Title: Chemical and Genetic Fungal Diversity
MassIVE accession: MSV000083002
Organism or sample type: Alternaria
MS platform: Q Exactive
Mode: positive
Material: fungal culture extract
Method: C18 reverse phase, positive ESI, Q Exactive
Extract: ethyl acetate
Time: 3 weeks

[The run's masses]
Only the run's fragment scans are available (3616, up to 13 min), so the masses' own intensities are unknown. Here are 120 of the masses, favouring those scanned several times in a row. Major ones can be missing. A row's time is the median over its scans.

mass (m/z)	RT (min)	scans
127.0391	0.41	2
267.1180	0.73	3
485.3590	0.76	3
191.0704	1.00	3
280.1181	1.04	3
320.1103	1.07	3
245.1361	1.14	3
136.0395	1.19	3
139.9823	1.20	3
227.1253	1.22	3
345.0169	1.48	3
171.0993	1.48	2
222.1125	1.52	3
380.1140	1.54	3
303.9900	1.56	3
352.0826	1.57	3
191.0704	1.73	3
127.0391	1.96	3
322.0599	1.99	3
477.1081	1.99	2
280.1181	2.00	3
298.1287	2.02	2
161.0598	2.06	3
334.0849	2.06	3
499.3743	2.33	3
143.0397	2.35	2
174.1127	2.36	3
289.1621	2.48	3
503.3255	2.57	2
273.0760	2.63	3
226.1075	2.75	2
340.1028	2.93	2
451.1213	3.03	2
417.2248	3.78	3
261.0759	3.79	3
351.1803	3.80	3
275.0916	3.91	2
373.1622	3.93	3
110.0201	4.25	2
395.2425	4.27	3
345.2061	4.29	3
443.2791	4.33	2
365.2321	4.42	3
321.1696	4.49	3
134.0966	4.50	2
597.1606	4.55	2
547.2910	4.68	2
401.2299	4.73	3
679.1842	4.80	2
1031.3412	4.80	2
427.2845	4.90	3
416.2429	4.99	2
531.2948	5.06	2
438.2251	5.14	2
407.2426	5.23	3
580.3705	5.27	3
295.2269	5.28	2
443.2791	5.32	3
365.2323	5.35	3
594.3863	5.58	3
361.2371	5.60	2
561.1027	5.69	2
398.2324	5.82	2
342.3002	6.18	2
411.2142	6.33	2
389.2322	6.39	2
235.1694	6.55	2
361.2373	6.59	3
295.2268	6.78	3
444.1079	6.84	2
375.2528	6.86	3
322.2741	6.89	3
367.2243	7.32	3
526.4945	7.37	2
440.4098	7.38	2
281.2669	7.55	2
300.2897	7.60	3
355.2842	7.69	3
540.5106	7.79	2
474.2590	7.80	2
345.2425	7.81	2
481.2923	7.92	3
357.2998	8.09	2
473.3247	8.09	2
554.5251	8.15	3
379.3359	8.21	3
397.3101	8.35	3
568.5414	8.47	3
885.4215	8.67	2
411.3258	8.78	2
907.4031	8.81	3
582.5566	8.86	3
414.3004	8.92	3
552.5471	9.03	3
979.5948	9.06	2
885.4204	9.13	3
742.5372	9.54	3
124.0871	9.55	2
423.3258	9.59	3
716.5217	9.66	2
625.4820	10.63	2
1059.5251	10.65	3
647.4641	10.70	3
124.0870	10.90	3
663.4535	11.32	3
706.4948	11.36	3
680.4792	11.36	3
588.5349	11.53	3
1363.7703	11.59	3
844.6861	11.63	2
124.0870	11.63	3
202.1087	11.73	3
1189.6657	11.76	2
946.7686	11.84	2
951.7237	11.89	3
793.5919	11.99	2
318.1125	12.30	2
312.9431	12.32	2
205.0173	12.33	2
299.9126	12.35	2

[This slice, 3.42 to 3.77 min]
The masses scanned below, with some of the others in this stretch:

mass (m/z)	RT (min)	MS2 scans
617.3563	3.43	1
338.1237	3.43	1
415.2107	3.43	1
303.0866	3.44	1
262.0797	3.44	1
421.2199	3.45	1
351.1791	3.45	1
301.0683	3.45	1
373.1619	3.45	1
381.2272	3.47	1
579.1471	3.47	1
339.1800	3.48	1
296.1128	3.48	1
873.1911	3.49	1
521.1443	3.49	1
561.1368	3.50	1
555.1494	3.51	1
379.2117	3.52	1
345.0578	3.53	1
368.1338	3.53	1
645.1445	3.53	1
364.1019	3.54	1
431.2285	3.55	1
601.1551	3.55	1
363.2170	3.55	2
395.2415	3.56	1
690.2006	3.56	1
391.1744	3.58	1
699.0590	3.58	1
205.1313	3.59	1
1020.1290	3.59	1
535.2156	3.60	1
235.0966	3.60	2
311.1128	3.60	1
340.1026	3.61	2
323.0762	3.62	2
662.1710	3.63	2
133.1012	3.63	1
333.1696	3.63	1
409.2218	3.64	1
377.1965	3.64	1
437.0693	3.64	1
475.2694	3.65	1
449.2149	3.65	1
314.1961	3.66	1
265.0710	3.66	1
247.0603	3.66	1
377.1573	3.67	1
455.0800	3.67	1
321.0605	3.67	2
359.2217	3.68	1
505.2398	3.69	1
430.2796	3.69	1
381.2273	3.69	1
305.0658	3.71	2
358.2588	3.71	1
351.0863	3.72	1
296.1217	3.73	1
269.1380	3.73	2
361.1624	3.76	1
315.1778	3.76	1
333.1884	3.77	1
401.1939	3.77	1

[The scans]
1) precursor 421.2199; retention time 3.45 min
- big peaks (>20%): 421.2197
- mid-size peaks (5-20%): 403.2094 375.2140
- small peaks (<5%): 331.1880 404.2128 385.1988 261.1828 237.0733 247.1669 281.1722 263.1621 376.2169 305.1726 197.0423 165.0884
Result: Likely formula C21H34O7 ([M+Na]+, ion C21H34NaO7+).
Peak assignments: 421.2197 C21H34NaO7+ (precursor); 403.2094 C21H32NaO6+ loss of H2O; 375.2140 C20H32NaO5+ loss of CH2O2; 331.1880 C18H28NaO4+ loss of C3H6O3; 305.1726 C16H26NaO4+; 281.1722 C14H26NaO4+; 263.1621 C14H24NaO3+; 261.1828 C15H26NaO2+; 247.1669 C14H24NaO2+; 237.0733 C10H14NaO5+; 197.0423 C7H10NaO5+; 165.0884 C8H14NaO2+

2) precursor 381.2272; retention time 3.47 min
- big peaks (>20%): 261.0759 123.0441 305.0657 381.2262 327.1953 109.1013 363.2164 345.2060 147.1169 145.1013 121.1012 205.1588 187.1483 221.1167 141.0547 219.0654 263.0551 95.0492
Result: Likely formula C21H32O6 ([M+H]+, ion C21H33O6+).
Peak assignments: 381.2262 C21H33O6+ (precursor); 363.2164 C21H31O5+ loss of H2O; 345.2060 C21H29O4+ loss of 2 H2O; 327.1953 C21H27O3+ loss of 3 H2O; 221.1167 C13H17O3+; 205.1588 C14H21O+; 187.1483 C14H19+; 147.1169 C11H15+; 145.1013 C11H13+; 141.0547 C7H9O3+; 123.0441 C7H7O2+; 109.1013 C8H13+; 95.0492 C6H7O+

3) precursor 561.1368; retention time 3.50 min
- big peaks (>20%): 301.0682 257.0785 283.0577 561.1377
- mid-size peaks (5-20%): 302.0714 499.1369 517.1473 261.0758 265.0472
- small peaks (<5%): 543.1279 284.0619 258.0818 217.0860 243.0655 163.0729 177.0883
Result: Ion formula C28H26NaO11+; adduct and structure open. Another ion of the same compound would help confirm this.
Peak assignments: 561.1377 C28H26NaO11+ (precursor); 543.1279 C28H24NaO10+ loss of H2O; 517.1473 C27H26NaO9+ loss of CO2; 499.1369 C27H24NaO8+ loss of CH2O3; 301.0682 C14H14NaO6+; 283.0577 C14H12NaO5+; 265.0472 C14H10NaO4+; 261.0758 C14H13O5+; 257.0785 C13H14NaO4+

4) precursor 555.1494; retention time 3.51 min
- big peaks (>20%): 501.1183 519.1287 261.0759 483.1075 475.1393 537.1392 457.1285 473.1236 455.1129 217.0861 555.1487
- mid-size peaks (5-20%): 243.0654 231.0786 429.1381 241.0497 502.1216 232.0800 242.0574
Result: Likely formula C28H26O12 ([M+H]+, ion C28H27O12+).
Peak assignments: 555.1487 C28H27O12+ (precursor); 537.1392 C28H25O11+ loss of H2O; 519.1287 C28H23O10+ loss of 2 H2O; 501.1183 C28H21O9+ loss of 3 H2O; 483.1075 C28H19O8+; 475.1393 C27H23O8+ loss of CH4O4; 473.1236 C27H21O8+; 457.1285 C27H21O7+; 455.1129 C27H19O7+; 261.0759 C14H13O5+; 243.0654 C14H11O4+; 242.0574 C14H10O4+•; 241.0497 C14H9O4+; 217.0861 C13H13O3+

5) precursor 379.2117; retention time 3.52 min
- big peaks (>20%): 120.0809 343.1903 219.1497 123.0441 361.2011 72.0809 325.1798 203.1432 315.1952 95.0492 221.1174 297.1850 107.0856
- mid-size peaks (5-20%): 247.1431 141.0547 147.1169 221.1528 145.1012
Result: Neutral losses: H2O to 361.2011, 2 H2O to 343.1903, 3 H2O to 325.1798, CH2O2 + H2O to 315.1952. Low-mass fragments fit 147.1169 C11H15+, 145.1012 C11H13+, 141.0547 C7H9O3+, 123.0441 C7H7O2+, 120.0809 C8H10N+, 107.0856 C8H11+, 95.0492 C6H7O+, 72.0809 C4H10N+. Often a marker: 120.0809 (phenylalanine immonium); isomers are possible.

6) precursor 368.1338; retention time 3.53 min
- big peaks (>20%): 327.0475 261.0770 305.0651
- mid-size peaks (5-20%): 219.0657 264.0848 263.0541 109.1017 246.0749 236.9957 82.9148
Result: Ion formula C17H22NO8+; adduct and structure open. This scan alone may not settle the call. Some main peaks are unassigned, so the spectrum may be mixed.

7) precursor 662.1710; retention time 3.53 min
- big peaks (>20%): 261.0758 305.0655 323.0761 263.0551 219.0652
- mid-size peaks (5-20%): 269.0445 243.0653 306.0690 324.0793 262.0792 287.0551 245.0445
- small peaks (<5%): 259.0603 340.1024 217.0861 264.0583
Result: Likely formula C15H14O8 ([2M+NH4]+, ion C30H32NO16+). Another ion of the same compound would help confirm this.
Peak assignments: 323.0761 C15H15O8+; 305.0655 C15H13O7+; 287.0551 C15H11O6+; 269.0445 C15H9O5+; 263.0551 C13H11O6+; 261.0758 C14H13O5+; 245.0445 C13H9O5+; 243.0653 C14H11O4+; 219.0652 C12H11O4+

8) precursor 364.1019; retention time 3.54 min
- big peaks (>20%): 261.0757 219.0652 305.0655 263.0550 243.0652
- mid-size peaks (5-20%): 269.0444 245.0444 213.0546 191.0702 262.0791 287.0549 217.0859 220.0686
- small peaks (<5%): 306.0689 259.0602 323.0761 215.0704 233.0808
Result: Best ion formula, uncertain: C17H18NO8+.
Peak assignments: 305.0655 C15H13O7+ loss of C2H5NO; 287.0549 C15H11O6+ loss of C2H7NO2; 269.0444 C15H9O5+; 263.0550 C13H11O6+; 261.0757 C14H13O5+; 259.0602 C14H11O5+; 245.0444 C13H9O5+; 243.0652 C14H11O4+; 219.0652 C12H11O4+; 217.0859 C13H13O3+; 213.0546 C13H9O3+; 191.0702 C11H11O3+

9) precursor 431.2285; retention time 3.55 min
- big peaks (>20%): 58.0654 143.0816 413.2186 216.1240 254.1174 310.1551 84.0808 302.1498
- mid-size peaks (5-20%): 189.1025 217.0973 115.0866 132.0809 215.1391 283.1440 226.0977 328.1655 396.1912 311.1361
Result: Best ion formula, uncertain: C22H31N4O5+.
Peak assignments: 413.2186 C22H29N4O4+ loss of H2O; 396.1912 C22H26N3O4+ loss of H2O + NH3; 328.1655 C18H22N3O3+; 311.1361 C13H19N4O5+; 310.1551 C18H20N3O2+; 302.1498 C16H20N3O3+; 283.1440 C17H19N2O2+; 254.1174 C16H16NO2+; 226.0977 C13H12N3O+; 217.0973 C12H13N2O2+; 216.1240 C10H18NO4+; 215.1391 C10H19N2O3+; 189.1025 C11H13N2O+; 143.0816 C6H11N2O2+; 132.0809 C9H10N+; 115.0866 C5H11N2O+; 84.0808 C5H10N+; 58.0654 C3H8N+

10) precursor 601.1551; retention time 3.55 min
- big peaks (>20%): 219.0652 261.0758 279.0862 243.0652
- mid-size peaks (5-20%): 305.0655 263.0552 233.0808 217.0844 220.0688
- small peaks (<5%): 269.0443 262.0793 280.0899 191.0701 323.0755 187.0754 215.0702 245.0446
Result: Best ion formula, uncertain: C29H29O14+.
Peak assignments: 305.0655 C15H13O7+; 279.0862 C14H15O6+; 269.0443 C15H9O5+; 263.0552 C13H11O6+; 261.0758 C14H13O5+; 243.0652 C14H11O4+; 233.0808 C13H13O4+; 219.0652 C12H11O4+

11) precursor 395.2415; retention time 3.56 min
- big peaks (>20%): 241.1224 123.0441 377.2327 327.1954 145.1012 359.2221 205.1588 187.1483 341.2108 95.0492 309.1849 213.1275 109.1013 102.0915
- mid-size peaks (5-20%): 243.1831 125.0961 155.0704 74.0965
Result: Likely formula C22H34O6 ([M+H]+, ion C22H35O6+).
Peak assignments: 377.2327 C22H33O5+ loss of H2O; 359.2221 C22H31O4+ loss of 2 H2O; 341.2108 C22H29O3+ loss of 3 H2O; 327.1954 C21H27O3+; 309.1849 C21H25O2+; 213.1275 C15H17O+; 205.1588 C14H21O+; 187.1483 C14H19+; 155.0704 C8H11O3+; 145.1012 C11H13+; 125.0961 C8H13O+; 123.0441 C7H7O2+; 109.1013 C8H13+; 95.0492 C6H7O+

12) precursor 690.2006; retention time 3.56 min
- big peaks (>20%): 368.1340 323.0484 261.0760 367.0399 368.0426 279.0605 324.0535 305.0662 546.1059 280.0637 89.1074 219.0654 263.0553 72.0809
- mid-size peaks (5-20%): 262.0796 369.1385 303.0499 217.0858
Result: Low-mass fragments fit 89.1074 C4H13N2+, 72.0809 C4H10N+.

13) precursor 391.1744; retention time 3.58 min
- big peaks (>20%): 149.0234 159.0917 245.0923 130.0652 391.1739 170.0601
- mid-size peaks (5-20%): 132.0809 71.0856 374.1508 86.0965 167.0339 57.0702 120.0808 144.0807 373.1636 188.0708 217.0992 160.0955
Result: Likely H-trp-trp-oh, NC(Cc1c[nH]c2ccccc12)C(=O)NC(Cc1c[nH]c2ccccc12)C(=O)O or a close isomer (C22H22N4O3, [M+H]+).
Peak assignments: 391.1739 C22H23N4O3+ (precursor); 374.1508 C22H20N3O3+ loss of NH3; 245.0923 C13H13N2O3+; 188.0708 C11H10NO2+; 170.0601 C11H8NO+; 159.0917 C10H11N2+; 149.0234 C8H5O3+; 144.0807 C10H10N+; 132.0809 C9H10N+; 130.0652 C9H8N+; 120.0808 C8H10N+; 86.0965 C5H12N+; 71.0856 C5H11+; 57.0702 C4H9+

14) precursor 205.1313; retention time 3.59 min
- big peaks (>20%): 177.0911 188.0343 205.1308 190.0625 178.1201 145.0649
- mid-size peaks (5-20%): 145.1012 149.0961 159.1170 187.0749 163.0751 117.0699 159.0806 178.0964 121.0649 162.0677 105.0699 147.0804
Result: Best ion formula, uncertain: C10H18N2NaO+. This scan alone may not settle the call.

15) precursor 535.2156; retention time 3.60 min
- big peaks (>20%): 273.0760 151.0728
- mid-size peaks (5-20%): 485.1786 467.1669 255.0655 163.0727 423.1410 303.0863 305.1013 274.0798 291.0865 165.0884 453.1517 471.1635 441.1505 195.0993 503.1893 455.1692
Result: Candidate ion formulas, none certain: C25H36NaO11+, score 0.46.

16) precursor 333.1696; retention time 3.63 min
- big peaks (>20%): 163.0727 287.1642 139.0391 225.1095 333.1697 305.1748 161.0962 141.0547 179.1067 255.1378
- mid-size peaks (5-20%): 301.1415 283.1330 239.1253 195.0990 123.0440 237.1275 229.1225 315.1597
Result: Ion formula C19H25O5+; adduct and structure open.
Peak assignments: 333.1697 C19H25O5+ (precursor); 315.1597 C19H23O4+ loss of H2O; 305.1748 C18H25O4+ loss of CO; 287.1642 C18H23O3+ loss of CH2O2; 283.1330 C18H19O3+; 255.1378 C17H19O2+ loss of C2H6O3; 237.1275 C17H17O+; 229.1225 C15H17O2+; 179.1067 C11H15O2+; 161.0962 C11H13O+; 141.0547 C7H9O3+; 139.0391 C7H7O3+; 123.0440 C7H7O2+

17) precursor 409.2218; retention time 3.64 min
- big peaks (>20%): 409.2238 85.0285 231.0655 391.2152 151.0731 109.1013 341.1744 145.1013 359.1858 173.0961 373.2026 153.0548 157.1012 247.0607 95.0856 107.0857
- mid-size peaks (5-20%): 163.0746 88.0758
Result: Best ion formula, uncertain: C22H33O7+.
Chance of each structure for C22H32O7 [M+H]+: CC(=O)OC1C(O)C2C(C)C3=CC(=O)OC3(O)CC2C2(C)CCCC(C)(CO)C12, p=0.10; none of these, p=0.90
Peak assignments: 409.2238 C22H33O7+ (precursor); 359.1858 C21H27O5+; 341.1744 C21H25O4+; 173.0961 C12H13O+; 163.0746 C10H11O2+; 157.1012 C12H13+; 153.0548 C8H9O3+; 145.1013 C11H13+; 109.1013 C8H13+; 107.0857 C8H11+; 95.0856 C7H11+; 85.0285 C4H5O2+

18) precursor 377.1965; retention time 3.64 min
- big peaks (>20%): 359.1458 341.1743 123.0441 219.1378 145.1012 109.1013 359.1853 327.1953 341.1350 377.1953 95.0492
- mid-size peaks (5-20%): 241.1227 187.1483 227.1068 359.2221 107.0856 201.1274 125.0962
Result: Likely formula C21H28O6 ([M+H]+, ion C21H29O6+).
Peak assignments: 377.1953 C21H29O6+ (precursor); 359.1853 C21H27O5+ loss of H2O; 341.1743 C21H25O4+ loss of 2 H2O; 241.1227 C16H17O2+; 227.1068 C15H15O2+; 219.1378 C14H19O2+; 201.1274 C14H17O+; 187.1483 C14H19+; 145.1012 C11H13+; 125.0962 C8H13O+; 123.0441 C7H7O2+; 109.1013 C8H13+; 107.0856 C8H11+; 95.0492 C6H7O+

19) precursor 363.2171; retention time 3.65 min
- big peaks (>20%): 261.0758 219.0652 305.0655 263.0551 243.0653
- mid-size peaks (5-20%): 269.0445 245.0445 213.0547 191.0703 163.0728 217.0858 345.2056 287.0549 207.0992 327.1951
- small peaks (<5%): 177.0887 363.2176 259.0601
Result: Likely formula C21H30O5 ([M+H]+, ion C21H31O5+). Some main peaks are unassigned, so the spectrum may be mixed.

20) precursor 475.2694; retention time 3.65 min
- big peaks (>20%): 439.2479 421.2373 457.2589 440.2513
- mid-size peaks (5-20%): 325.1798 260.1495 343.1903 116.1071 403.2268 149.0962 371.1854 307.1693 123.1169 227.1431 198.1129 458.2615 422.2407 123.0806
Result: Best ion formula, uncertain: C27H39O7+.
Peak assignments: 457.2589 C27H37O6+ loss of H2O; 439.2479 C27H35O5+ loss of 2 H2O; 421.2373 C27H33O4+ loss of 3 H2O; 403.2268 C27H31O3+; 371.1854 C22H27O5+; 343.1903 C21H27O4+; 325.1798 C21H25O3+; 227.1431 C16H19O+; 149.0962 C10H13O+; 123.1169 C9H15+; 123.0806 C8H11O+

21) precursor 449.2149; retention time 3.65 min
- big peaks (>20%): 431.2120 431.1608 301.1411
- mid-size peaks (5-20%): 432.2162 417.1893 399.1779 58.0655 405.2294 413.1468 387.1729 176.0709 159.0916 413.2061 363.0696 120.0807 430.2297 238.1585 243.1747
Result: Neutral losses: CH4O to 417.1893. Low-mass fragments fit 159.0916 C10H11N2+, 120.0807 C8H10N+, 58.0655 C3H8N+.

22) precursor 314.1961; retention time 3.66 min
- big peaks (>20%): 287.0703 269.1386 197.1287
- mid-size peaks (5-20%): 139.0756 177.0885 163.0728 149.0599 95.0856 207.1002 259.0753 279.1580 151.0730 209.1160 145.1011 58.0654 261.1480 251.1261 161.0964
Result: Ion formula C16H28NO5+; adduct and structure open. This scan alone may not settle the call. Some main peaks are unassigned, so the spectrum may be mixed.

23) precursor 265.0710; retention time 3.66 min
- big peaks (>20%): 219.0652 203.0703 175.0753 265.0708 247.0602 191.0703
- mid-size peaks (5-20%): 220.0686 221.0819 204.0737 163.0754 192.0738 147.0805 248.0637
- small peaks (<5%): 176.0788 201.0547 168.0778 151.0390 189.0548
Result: Likely formula C13H12O6 ([M+H]+, ion C13H13O6+).
Chance of each structure for C13H12O6 [M+H]+: COc1cc(O)c2c(c1)C1OC(=O)CC1(C)OC2=O, p=0.26; none of these, p=0.74
Peak assignments: 265.0708 C13H13O6+ (precursor); 247.0602 C13H11O5+ loss of H2O; 221.0819 C12H13O4+ loss of CO2; 219.0652 C12H11O4+ loss of CH2O2; 203.0703 C12H11O3+ loss of CH2O3; 191.0703 C11H11O3+ loss of C2H2O3; 175.0753 C11H11O2+ loss of C2H2O4; 163.0754 C10H11O2+; 147.0805 C10H11O+

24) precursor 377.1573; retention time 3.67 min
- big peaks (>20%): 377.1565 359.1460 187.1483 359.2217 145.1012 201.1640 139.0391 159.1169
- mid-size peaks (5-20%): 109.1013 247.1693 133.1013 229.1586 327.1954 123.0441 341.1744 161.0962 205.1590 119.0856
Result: Likely formula C18H26O7 ([M+Na]+, ion C18H26NaO7+).
Peak assignments: 377.1565 C18H26NaO7+ (precursor); 359.1460 C18H24NaO6+ loss of H2O; 247.1693 C16H23O2+; 229.1586 C16H21O+; 205.1590 C14H21O+; 201.1640 C15H21+; 187.1483 C14H19+; 161.0962 C11H13O+; 159.1169 C12H15+; 145.1012 C11H13+; 139.0391 C7H7O3+; 133.1013 C10H13+; 123.0441 C7H7O2+; 119.0856 C9H11+; 109.1013 C8H13+

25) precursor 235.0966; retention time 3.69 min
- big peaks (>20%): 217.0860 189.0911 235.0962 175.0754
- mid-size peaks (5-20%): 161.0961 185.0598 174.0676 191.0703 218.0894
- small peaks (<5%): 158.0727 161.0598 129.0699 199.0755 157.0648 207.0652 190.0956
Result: Likely formula C13H14O4 ([M+H]+, ion C13H15O4+).
Peak assignments: 235.0962 C13H15O4+ (precursor); 217.0860 C13H13O3+ loss of H2O; 191.0703 C11H11O3+ loss of C2H4O; 189.0911 C12H13O2+ loss of CH2O2; 185.0598 C12H9O2+; 175.0754 C11H11O2+ loss of C2H4O2; 174.0676 C11H10O2+•; 161.0961 C11H13O+ loss of C2H2O3

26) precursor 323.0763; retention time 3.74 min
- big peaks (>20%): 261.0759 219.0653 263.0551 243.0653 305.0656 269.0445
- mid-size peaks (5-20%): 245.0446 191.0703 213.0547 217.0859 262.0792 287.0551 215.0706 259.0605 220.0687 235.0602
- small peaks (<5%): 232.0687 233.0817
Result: This mass peaks at the same time as that of scan 7, and the two masses fit one molecule, C15H14O8, as [2M+NH4]+ there and [M+H]+ here. So this ion is probably C15H15O8+.
Peak assignments: 305.0656 C15H13O7+ loss of H2O; 287.0551 C15H11O6+ loss of 2 H2O; 269.0445 C15H9O5+ loss of 3 H2O; 263.0551 C13H11O6+ loss of C2H4O2; 261.0759 C14H13O5+ loss of CH2O3; 259.0605 C14H11O5+ loss of CH2O2 + H2O; 245.0446 C13H9O5+ loss of C2H6O3; 243.0653 C14H11O4+ loss of CH4O4; 235.0602 C12H11O5+ loss of C3H4O3; 233.0817 C13H13O4+ loss of C2H2O4; 219.0653 C12H11O4+; 217.0859 C13H13O3+; 215.0706 C13H11O3+; 213.0547 C13H9O3+; 191.0703 C11H11O3+

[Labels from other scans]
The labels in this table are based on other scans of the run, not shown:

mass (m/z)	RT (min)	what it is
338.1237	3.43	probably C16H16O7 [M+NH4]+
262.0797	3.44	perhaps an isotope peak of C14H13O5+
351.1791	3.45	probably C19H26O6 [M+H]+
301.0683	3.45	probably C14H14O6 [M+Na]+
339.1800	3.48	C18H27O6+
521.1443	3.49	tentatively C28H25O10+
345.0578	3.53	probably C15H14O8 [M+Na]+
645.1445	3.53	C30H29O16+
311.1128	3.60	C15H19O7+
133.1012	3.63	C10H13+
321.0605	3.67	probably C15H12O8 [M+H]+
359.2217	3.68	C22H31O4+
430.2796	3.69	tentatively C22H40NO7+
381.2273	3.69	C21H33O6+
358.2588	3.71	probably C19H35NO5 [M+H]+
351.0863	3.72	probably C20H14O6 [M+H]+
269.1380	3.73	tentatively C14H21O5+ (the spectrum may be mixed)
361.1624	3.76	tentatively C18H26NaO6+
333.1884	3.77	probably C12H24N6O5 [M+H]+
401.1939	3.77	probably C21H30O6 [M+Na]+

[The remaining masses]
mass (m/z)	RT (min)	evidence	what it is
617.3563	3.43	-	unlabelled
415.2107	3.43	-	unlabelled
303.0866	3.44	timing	probably [M+H-H2O]+ of the molecule that gives 338.1237 (C16H16O7)
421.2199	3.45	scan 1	probably C21H34O7 [M+Na]+
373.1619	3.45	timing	probably [M+Na]+ of the molecule that gives 351.1791 (C19H26O6)
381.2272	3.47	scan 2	probably C21H32O6 [M+H]+
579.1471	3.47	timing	probably [2M+Na]+ of the molecule that gives 301.0683 (C14H14O6)
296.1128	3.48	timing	probably [M+NH4]+ of the molecule that gives 301.0683 (C14H14O6)
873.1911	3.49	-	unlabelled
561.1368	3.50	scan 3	probably C28H26NaO11+
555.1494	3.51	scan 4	probably C28H26O12 [M+H]+
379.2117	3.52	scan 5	unlabelled
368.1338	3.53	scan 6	probably C17H22NO8+ (the spectrum may be mixed)
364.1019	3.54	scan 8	tentatively C17H18NO8+
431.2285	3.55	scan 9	tentatively C22H31N4O5+
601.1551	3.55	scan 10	tentatively C29H29O14+
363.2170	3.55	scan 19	probably C21H30O5 [M+H]+ (the spectrum may be mixed)
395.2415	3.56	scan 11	probably C22H34O6 [M+H]+
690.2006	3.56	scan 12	unlabelled
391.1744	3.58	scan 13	likely H-trp-trp-oh or an isomer, C22H22N4O3 [M+H]+
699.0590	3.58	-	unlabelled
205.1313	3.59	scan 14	tentatively C10H18N2NaO+
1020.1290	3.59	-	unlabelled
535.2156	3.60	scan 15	unlabelled
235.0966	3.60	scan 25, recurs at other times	probably C13H14O4 [M+H]+ (perhaps background, or a peak's tail)
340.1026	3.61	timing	probably [M+NH4]+ of the molecule that gives 662.1710 (C15H14O8)
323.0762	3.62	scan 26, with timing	probably [M+H]+ of the molecule that gives 662.1710 (C15H14O8)
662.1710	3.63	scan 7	probably C15H14O8 [2M+NH4]+
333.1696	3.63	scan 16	C19H25O5+
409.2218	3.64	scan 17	tentatively C22H33O7+
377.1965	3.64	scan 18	probably C21H28O6 [M+H]+
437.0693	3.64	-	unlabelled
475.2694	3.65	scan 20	tentatively C27H39O7+
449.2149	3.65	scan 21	unlabelled
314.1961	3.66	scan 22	probably C16H28NO5+ (the spectrum may be mixed)
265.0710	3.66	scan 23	probably C13H12O6 [M+H]+
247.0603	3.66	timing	probably [M+H-H2O]+ of the molecule that gives 265.0710 (C13H12O6)
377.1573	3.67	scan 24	probably C18H26O7 [M+Na]+
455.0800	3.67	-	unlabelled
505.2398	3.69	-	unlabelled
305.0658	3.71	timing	probably [M+H-H2O]+ of the molecule that gives 662.1710 (C15H14O8)
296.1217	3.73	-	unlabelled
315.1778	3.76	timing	probably [M+H-H2O]+ of the molecule that gives 333.1884 (C12H24N6O5)

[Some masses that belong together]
- At 3.43 min, 2 masses probably come from one molecule, C16H16O7: 338.1237 [M+NH4]+ and 303.0866 [M+H-H2O]+.
- At 3.45 min, 2 masses probably come from one molecule, C19H26O6: 351.1791 [M+H]+ and 373.1619 [M+Na]+.
- At 3.45 min, 3 masses probably come from one molecule, C14H14O6: 301.0683 [M+Na]+, 296.1128 [M+NH4]+ and 579.1471 [2M+Na]+.
- At 3.63 min, 4 masses probably come from one molecule, C15H14O8: 662.1710 [2M+NH4]+, 323.0762 [M+H]+, 340.1026 [M+NH4]+ and 305.0658 [M+H-H2O]+.
- At 3.66 min, 2 masses probably come from one molecule, C13H12O6: 265.0710 [M+H]+ and 247.0603 [M+H-H2O]+.
- At 3.77 min, 2 masses probably come from one molecule, C12H24N6O5: 333.1884 [M+H]+ and 315.1778 [M+H-H2O]+.